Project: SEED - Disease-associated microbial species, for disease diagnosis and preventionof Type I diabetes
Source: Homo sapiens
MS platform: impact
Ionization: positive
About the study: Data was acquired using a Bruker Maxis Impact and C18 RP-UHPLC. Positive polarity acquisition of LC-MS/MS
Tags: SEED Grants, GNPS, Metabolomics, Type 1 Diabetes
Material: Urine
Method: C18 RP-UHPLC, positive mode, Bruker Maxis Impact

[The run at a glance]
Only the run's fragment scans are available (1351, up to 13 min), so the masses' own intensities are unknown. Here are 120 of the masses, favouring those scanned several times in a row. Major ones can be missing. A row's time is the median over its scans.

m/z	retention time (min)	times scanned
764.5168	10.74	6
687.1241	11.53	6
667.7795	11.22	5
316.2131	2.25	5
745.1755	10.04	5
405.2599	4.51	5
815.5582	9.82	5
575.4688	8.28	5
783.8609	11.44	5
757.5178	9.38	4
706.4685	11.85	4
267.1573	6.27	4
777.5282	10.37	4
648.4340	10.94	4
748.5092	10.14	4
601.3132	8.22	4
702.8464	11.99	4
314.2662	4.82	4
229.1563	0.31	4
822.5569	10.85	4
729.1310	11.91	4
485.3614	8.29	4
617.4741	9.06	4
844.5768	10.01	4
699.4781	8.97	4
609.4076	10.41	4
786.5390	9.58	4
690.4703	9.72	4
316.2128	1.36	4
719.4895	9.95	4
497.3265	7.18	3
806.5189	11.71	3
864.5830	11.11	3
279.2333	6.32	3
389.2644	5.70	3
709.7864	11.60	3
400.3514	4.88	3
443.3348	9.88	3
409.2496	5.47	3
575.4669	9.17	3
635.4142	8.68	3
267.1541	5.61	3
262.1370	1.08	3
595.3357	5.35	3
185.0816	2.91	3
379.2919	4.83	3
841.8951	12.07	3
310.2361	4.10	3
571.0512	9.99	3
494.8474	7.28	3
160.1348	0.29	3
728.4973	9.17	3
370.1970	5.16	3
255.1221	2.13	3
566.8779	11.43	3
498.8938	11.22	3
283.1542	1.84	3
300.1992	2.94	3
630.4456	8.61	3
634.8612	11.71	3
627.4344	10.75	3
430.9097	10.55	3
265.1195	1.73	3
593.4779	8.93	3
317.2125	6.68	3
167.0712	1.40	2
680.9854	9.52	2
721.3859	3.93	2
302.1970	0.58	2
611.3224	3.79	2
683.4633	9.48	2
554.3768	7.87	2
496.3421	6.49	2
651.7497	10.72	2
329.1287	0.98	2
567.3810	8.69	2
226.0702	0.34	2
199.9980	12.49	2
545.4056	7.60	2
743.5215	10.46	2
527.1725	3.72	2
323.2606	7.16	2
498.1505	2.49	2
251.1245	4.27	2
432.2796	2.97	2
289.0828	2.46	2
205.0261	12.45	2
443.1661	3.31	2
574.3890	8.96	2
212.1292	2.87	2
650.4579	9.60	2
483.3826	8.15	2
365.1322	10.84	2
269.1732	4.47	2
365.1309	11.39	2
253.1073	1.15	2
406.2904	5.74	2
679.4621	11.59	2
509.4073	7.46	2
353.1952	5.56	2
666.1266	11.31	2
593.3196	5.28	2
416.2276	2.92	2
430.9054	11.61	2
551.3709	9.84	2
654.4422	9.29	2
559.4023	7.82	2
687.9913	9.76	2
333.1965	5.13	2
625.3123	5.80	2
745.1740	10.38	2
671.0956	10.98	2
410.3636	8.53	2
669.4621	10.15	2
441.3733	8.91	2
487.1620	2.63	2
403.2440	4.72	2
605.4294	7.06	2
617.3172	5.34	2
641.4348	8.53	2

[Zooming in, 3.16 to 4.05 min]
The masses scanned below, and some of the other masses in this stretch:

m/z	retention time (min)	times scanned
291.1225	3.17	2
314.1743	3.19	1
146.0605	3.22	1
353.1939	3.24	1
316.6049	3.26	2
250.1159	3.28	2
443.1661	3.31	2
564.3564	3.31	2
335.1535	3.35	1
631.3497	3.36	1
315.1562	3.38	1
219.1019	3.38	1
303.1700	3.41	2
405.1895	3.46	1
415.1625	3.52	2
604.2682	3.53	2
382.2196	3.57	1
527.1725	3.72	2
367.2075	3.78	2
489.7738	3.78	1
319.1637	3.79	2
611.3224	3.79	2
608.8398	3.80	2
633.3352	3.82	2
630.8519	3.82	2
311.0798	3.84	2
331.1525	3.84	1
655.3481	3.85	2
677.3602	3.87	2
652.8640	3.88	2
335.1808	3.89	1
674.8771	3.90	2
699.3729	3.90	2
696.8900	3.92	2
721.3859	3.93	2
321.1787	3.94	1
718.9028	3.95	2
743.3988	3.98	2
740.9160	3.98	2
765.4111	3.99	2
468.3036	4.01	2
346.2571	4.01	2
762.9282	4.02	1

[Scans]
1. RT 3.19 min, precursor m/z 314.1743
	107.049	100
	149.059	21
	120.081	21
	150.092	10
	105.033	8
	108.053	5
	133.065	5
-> The ion is C19H24NO3+.
Annotated peaks:
- 105.033 = C7H5O+
- 107.049 = C7H7O+
- 120.081 = C8H10N+
- 133.065 = C9H9O+
- 149.059 = C9H9O2+
- 150.092 = C9H12NO+

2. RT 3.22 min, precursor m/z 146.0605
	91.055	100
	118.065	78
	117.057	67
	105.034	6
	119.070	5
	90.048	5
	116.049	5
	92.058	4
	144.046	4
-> The ion is C9H8NO+.
Annotated peaks:
- 91.055 = C7H7+
- 105.034 = C7H5O+
- 116.049 = C8H6N+
- 118.065 = C8H8N+

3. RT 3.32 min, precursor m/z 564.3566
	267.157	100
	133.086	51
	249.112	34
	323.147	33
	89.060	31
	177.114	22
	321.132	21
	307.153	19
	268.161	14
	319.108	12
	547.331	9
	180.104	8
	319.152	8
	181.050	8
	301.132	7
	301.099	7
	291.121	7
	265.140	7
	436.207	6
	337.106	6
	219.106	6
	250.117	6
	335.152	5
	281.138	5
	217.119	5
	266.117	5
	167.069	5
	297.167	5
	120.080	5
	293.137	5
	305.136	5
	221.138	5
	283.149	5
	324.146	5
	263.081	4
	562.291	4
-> Tentatively dodecaethylene glycol, OCCOCCOCCOCCOCCOCCOCCOCCOCCOCCOCCOCCO or a related isomer (C24H50O13, [M+NH4]+).
Chance of each structure for C24H50O13 [M+NH4]+:
- 0.46 dodecaethylene glycol, OCCOCCOCCOCCOCCOCCOCCOCCOCCOCCOCCOCCO
- 0.54 something else
Annotated peaks:
- 89.060 = C4H9O2+
- 133.086 = C6H13O3+
- 167.069 = C9H11O3+
- 177.114 = C8H17O4+
- 180.104 = C10H14NO2+
- 181.050 = C9H9O4+
- 221.138 = C10H21O5+
- 249.112 = C14H17O4+
- 266.117 = C17H16NO2+
- 267.157 = C15H23O4+
- 281.138 = C15H21O5+
- 283.149 = C22H19+
- 291.121 = C16H19O5+
- 293.137 = C16H21O5+
- 297.167 = C16H25O5+
- 307.153 = C17H23O5+
- 436.207 = C15H34NO13+
- 547.331 = C24H51O13+

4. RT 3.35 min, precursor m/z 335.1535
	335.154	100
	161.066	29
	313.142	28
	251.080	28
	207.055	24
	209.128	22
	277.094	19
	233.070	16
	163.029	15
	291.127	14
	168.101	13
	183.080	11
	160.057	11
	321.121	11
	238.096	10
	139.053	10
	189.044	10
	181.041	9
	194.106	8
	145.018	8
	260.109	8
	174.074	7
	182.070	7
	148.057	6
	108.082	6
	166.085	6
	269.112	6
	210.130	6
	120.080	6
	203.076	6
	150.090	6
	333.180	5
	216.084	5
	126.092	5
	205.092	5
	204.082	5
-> Reads as metal adduct ion.

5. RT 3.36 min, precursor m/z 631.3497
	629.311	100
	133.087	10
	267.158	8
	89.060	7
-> Tentative composition C28H55O15+. This scan alone may not settle the call. Some main peaks are unassigned, so the spectrum may be mixed.

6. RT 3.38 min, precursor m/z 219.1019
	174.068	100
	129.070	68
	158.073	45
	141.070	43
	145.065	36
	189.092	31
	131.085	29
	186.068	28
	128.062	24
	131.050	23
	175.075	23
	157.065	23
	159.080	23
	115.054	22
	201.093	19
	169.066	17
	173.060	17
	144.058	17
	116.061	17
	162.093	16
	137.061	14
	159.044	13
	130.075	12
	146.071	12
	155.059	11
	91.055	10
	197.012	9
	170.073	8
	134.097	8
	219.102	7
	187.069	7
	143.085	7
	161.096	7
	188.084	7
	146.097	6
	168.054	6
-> The ion is C13H15O3+.
Annotated peaks:
- 91.055 = C7H7+
- 115.054 = C9H7+
- 129.070 = C10H9+
- 131.050 = C9H7O+
- 131.085 = C10H11+
- 137.061 = C8H9O2+
- 141.070 = C11H9+
- 143.085 = C11H11+
- 145.065 = C10H9O+
- 157.065 = C11H9O+
- 159.044 = C10H7O2+
- 159.080 = C11H11O+
- 161.096 = C11H13O+
- 169.066 = C12H9O+
- 173.060 = C11H9O2+
- 175.075 = C11H11O2+
- 189.092 = C12H13O2+
- 201.093 = C13H13O2+
- 219.102 = C13H15O3+ precursor

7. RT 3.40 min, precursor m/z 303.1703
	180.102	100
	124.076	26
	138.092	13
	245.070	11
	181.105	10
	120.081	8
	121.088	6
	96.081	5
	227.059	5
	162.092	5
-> Tentative composition C17H23N2O3+.
Annotated peaks:
- 96.081 = C6H10N+
- 120.081 = C8H10N+
- 124.076 = C7H10NO+
- 138.092 = C8H12NO+
- 162.092 = C10H12NO+
- 180.102 = C10H14NO2+

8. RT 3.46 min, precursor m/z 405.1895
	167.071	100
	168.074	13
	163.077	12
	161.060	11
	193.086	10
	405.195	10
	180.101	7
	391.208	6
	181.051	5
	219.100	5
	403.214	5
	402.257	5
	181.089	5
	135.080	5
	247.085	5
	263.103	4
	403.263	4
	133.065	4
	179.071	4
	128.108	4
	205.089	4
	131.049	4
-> The ion is C22H29O7+.
Annotated peaks:
- 131.049 = C9H7O+
- 133.065 = C9H9O+
- 135.080 = C9H11O+
- 161.060 = C10H9O2+
- 163.077 = C10H11O2+
- 167.071 = C9H11O3+
- 179.071 = C10H11O3+
- 181.051 = C9H9O4+
- 193.086 = C11H13O3+
- 219.100 = C13H15O3+
- 405.195 = C22H29O7+ precursor

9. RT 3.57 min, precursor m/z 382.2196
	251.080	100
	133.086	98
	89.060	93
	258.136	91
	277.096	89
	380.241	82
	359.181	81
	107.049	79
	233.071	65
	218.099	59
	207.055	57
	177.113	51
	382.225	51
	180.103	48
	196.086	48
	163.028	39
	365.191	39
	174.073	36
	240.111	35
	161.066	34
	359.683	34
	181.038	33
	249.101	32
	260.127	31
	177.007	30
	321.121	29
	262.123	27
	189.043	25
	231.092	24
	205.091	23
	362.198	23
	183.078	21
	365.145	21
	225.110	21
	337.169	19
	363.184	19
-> Tentative composition C18H33NNaO6+. This ion alone may not settle the call.

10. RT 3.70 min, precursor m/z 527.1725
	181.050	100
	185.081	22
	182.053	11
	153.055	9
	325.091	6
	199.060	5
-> Tentatively COc1cc(C(=O)OCC2OC(Oc3cc(OC)c(OC)c(OC)c3)C(O)C(O)C2O)cc(OC)c1O or a related isomer (C24H30O13, [M+H]+). Class: Tannins.
Chance of each structure for C24H30O13 [M+H]+:
- 0.12 COc1cc(C(=O)OCC2OC(Oc3cc(OC)c(OC)c(OC)c3)C(O)C(O)C2O)cc(OC)c1O
- 0.04 COc1cc(OC)c(OC2OC(COC(=O)c3cc(OC)c(O)c(OC)c3)C(O)C(O)C2O)c(OC)c1 (in silico)
- 0.84 something else
Annotated peaks:
- 153.055 = C8H9O3+
- 181.050 = C9H9O4+
- 185.081 = C9H13O4+
- 199.060 = C9H11O5+
- 325.091 = C15H17O8+

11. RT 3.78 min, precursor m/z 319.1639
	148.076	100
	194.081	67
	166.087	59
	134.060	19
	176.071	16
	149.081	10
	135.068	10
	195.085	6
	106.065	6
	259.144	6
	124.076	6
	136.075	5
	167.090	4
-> Ion C17H23N2O4+, likely [M+H]+ of C17H22N2O4; structure open.
Annotated peaks:
- 106.065 = C7H8N+
- 124.076 = C7H10NO+
- 134.060 = C8H8NO+
- 136.075 = C8H10NO+
- 148.076 = C9H10NO+
- 166.087 = C9H12NO2+
- 176.071 = C10H10NO2+
- 194.081 = C10H12NO3+
- 259.144 = C15H19N2O2+

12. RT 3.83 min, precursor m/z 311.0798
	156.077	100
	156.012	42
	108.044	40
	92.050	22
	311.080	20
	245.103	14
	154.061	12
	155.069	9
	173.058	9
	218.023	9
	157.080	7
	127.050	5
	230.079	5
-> Likely Sulfadimethoxine, COc1cc(NS(=O)(=O)c2ccc(N)cc2)nc(OC)n1 (C12H14N4O4S, [M+H]+). Class: Benzene and substituted derivatives.
Chance of each structure for C12H14N4O4S [M+H]+:
- 0.79 Sulfadimethoxine, COc1cc(NS(=O)(=O)c2ccc(N)cc2)nc(OC)n1
- 0.09 sulphamoprine, COc1cc(OC)nc(NS(=O)(=O)c2ccc(N)cc2)n1
- 0.05 Sulfadoxine, COc1ncnc(NS(=O)(=O)c2ccc(N)cc2)c1OC
- 0.07 something else
Annotated peaks:
- 92.050 = C6H6N+
- 108.044 = C6H6NO+
- 127.050 = C5H7N2O2+
- 154.061 = C6H8N3O2+
- 156.012 = C6H6NO2S+
- 156.077 = C6H10N3O2+
- 218.023 = C6H8N3O4S+
- 245.103 = C12H13N4O2+
- 311.080 = C12H15N4O4S+ precursor

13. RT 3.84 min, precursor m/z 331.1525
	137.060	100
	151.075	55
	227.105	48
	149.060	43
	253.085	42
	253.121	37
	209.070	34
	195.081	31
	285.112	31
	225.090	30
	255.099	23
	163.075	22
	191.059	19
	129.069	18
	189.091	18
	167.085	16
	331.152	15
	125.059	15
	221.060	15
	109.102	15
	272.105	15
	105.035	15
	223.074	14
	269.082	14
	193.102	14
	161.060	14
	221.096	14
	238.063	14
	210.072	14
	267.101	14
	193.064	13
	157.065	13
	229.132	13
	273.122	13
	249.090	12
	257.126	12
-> Ion C19H23O5+, likely [M+H]+ of C19H22O5; structure open.
Annotated peaks:
- 105.035 = C7H5O+
- 109.102 = C8H13+
- 125.059 = C7H9O2+
- 129.069 = C10H9+
- 137.060 = C8H9O2+
- 149.060 = C9H9O2+
- 151.075 = C9H11O2+
- 157.065 = C11H9O+
- 161.060 = C10H9O2+
- 163.075 = C10H11O2+
- 167.085 = C13H11+
- 189.091 = C12H13O2+
- 193.102 = C15H13+
- 195.081 = C14H11O+
- 221.096 = C16H13O+
- 225.090 = C15H13O2+
- 227.105 = C15H15O2+
- 249.090 = C17H13O2+
- 253.085 = C16H13O3+
- 253.121 = C17H17O2+
- 255.099 = C16H15O3+
- 267.101 = C17H15O3+
- 269.082 = C16H13O4+
- 285.112 = C17H17O4+
- 331.152 = C19H23O5+ precursor

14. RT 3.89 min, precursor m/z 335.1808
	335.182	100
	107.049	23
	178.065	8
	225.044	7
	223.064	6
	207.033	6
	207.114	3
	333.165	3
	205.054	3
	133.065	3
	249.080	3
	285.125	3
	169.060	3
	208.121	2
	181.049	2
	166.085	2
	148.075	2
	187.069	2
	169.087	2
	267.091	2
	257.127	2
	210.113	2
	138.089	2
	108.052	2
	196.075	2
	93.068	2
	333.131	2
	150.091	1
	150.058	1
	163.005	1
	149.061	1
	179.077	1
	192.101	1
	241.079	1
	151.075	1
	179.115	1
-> Tentative composition C17H28NaO5+. This ion alone may not settle the call.

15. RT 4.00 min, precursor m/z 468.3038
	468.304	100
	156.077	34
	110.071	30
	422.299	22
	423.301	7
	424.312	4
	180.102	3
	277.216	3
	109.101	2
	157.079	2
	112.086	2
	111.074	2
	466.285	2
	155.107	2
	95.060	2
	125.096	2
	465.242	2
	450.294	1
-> Ion C24H42N3O6+, likely [M+H]+ of C24H41N3O6; structure open.
Annotated peaks:
- 95.060 = C5H7N2+
- 109.101 = C8H13+
- 110.071 = C5H8N3+
- 112.086 = C5H10N3+
- 125.096 = C8H13O+
- 155.107 = C9H15O2+
- 156.077 = C6H10N3O2+
- 180.102 = C10H14NO2+
- 277.216 = C18H29O2+
- 422.299 = C23H40N3O4+
- 424.312 = C23H42N3O4+
- 450.294 = C24H40N3O5+
- 468.304 = C24H42N3O6+ precursor

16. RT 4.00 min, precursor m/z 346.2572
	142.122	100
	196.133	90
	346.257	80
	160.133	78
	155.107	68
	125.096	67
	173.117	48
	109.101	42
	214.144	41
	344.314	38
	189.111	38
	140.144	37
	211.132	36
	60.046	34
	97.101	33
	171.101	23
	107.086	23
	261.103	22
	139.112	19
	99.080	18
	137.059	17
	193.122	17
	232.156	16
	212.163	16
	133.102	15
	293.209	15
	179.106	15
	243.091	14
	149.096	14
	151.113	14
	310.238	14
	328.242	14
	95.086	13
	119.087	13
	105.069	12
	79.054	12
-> Ion C18H36NO5+, likely [M+H]+ of C18H35NO5; structure open.
Annotated peaks:
- 60.046 = C2H6NO+
- 79.054 = C6H7+
- 95.086 = C7H11+
- 97.101 = C7H13+
- 99.080 = C6H11O+
- 105.069 = C8H9+
- 107.086 = C8H11+
- 109.101 = C8H13+
- 119.087 = C9H11+
- 125.096 = C8H13O+
- 133.102 = C10H13+
- 137.059 = C8H9O2+
- 139.112 = C9H15O+
- 140.144 = C9H18N+
- 142.122 = C8H16NO+
- 149.096 = C10H13O+
- 151.113 = C10H15O+
- 155.107 = C9H15O2+
- 160.133 = C8H18NO2+
- 171.101 = C9H15O3+
- 173.117 = C9H17O3+
- 179.106 = C11H15O2+
- 189.111 = C9H17O4+
- 212.163 = C12H22NO2+
- 214.144 = C11H20NO3+
- 232.156 = C11H22NO4+
- 293.209 = C18H29O3+
- 310.238 = C18H32NO3+
- 346.257 = C18H36NO5+ precursor

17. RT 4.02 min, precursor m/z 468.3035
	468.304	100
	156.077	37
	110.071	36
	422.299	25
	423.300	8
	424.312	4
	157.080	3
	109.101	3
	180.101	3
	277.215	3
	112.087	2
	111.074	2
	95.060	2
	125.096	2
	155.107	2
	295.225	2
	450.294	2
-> Ion C24H42N3O6+, likely [M+H]+ of C24H41N3O6; structure open.
Annotated peaks:
- 95.060 = C5H7N2+
- 109.101 = C8H13+
- 110.071 = C5H8N3+
- 112.087 = C5H10N3+
- 125.096 = C8H13O+
- 155.107 = C9H15O2+
- 156.077 = C6H10N3O2+
- 180.101 = C10H14NO2+
- 422.299 = C23H40N3O4+
- 450.294 = C24H40N3O5+
- 468.304 = C24H42N3O6+ precursor

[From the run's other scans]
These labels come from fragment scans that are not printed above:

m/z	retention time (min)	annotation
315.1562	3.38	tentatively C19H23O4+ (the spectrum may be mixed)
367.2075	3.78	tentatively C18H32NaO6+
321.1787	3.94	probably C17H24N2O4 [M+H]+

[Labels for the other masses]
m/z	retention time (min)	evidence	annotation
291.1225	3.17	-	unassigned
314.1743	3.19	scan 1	C19H24NO3+
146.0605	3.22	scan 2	C9H8NO+
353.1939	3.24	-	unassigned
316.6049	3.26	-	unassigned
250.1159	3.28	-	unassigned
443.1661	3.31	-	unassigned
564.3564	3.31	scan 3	tentatively dodecaethylene glycol or an isomer, C24H50O13 [M+NH4]+, usually a lab contaminant
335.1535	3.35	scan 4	probably a metal adduct ion
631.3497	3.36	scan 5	tentatively C28H55O15+ (the spectrum may be mixed)
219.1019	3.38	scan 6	C13H15O3+
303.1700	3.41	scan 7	tentatively C17H23N2O3+
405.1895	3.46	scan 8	C22H29O7+
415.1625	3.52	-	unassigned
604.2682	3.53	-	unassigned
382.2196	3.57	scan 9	tentatively C18H33NNaO6+, in a PEG-type series, so probably a contaminant
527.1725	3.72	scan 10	tentatively COc1cc(C(=O)OCC2OC(Oc3cc(OC)c(OC)c(OC)c3)C(O)C(O)C2O)cc(OC)c1O or an isomer, C24H30O13 [M+H]+
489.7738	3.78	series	likely a PEG-type polymer or detergent, one of a series with steps of C2H4O
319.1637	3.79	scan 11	probably C17H22N2O4 [M+H]+
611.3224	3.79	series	likely a PEG-type polymer or detergent, one of a series with steps of C2H4O
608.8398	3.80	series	likely a PEG-type polymer or detergent, one of a series with steps of C2H4O
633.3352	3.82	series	likely a PEG-type polymer or detergent, one of a series with steps of C2H4O
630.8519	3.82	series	likely a PEG-type polymer or detergent, one of a series with steps of C2H4O
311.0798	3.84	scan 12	likely Sulfadimethoxine, C12H14N4O4S [M+H]+, often an added standard
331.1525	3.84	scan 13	probably C19H22O5 [M+H]+
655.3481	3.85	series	likely a PEG-type polymer or detergent, one of a series with steps of C2H4O
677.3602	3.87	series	likely a PEG-type polymer or detergent, one of a series with steps of C2H4O
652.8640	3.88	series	likely a PEG-type polymer or detergent, one of a series with steps of C2H4O
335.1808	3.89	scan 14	tentatively C17H28NaO5+
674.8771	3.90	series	likely a PEG-type polymer or detergent, one of a series with steps of C2H4O
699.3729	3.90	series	likely a PEG-type polymer or detergent, one of a series with steps of C2H4O
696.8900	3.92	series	likely a PEG-type polymer or detergent, one of a series with steps of C2H4O
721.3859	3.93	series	likely a PEG-type polymer or detergent, one of a series with steps of C2H4O
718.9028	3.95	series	likely a PEG-type polymer or detergent, one of a series with steps of C2H4O
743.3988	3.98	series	likely a PEG-type polymer or detergent, one of a series with steps of C2H4O
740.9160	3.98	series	likely a PEG-type polymer or detergent, one of a series with steps of C2H4O
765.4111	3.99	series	likely a PEG-type polymer or detergent, one of a series with steps of C2H4O
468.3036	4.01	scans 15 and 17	probably C24H41N3O6 [M+H]+
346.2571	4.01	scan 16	probably C18H35NO5 [M+H]+
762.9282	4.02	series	likely a PEG-type polymer or detergent, one of a series with steps of C2H4O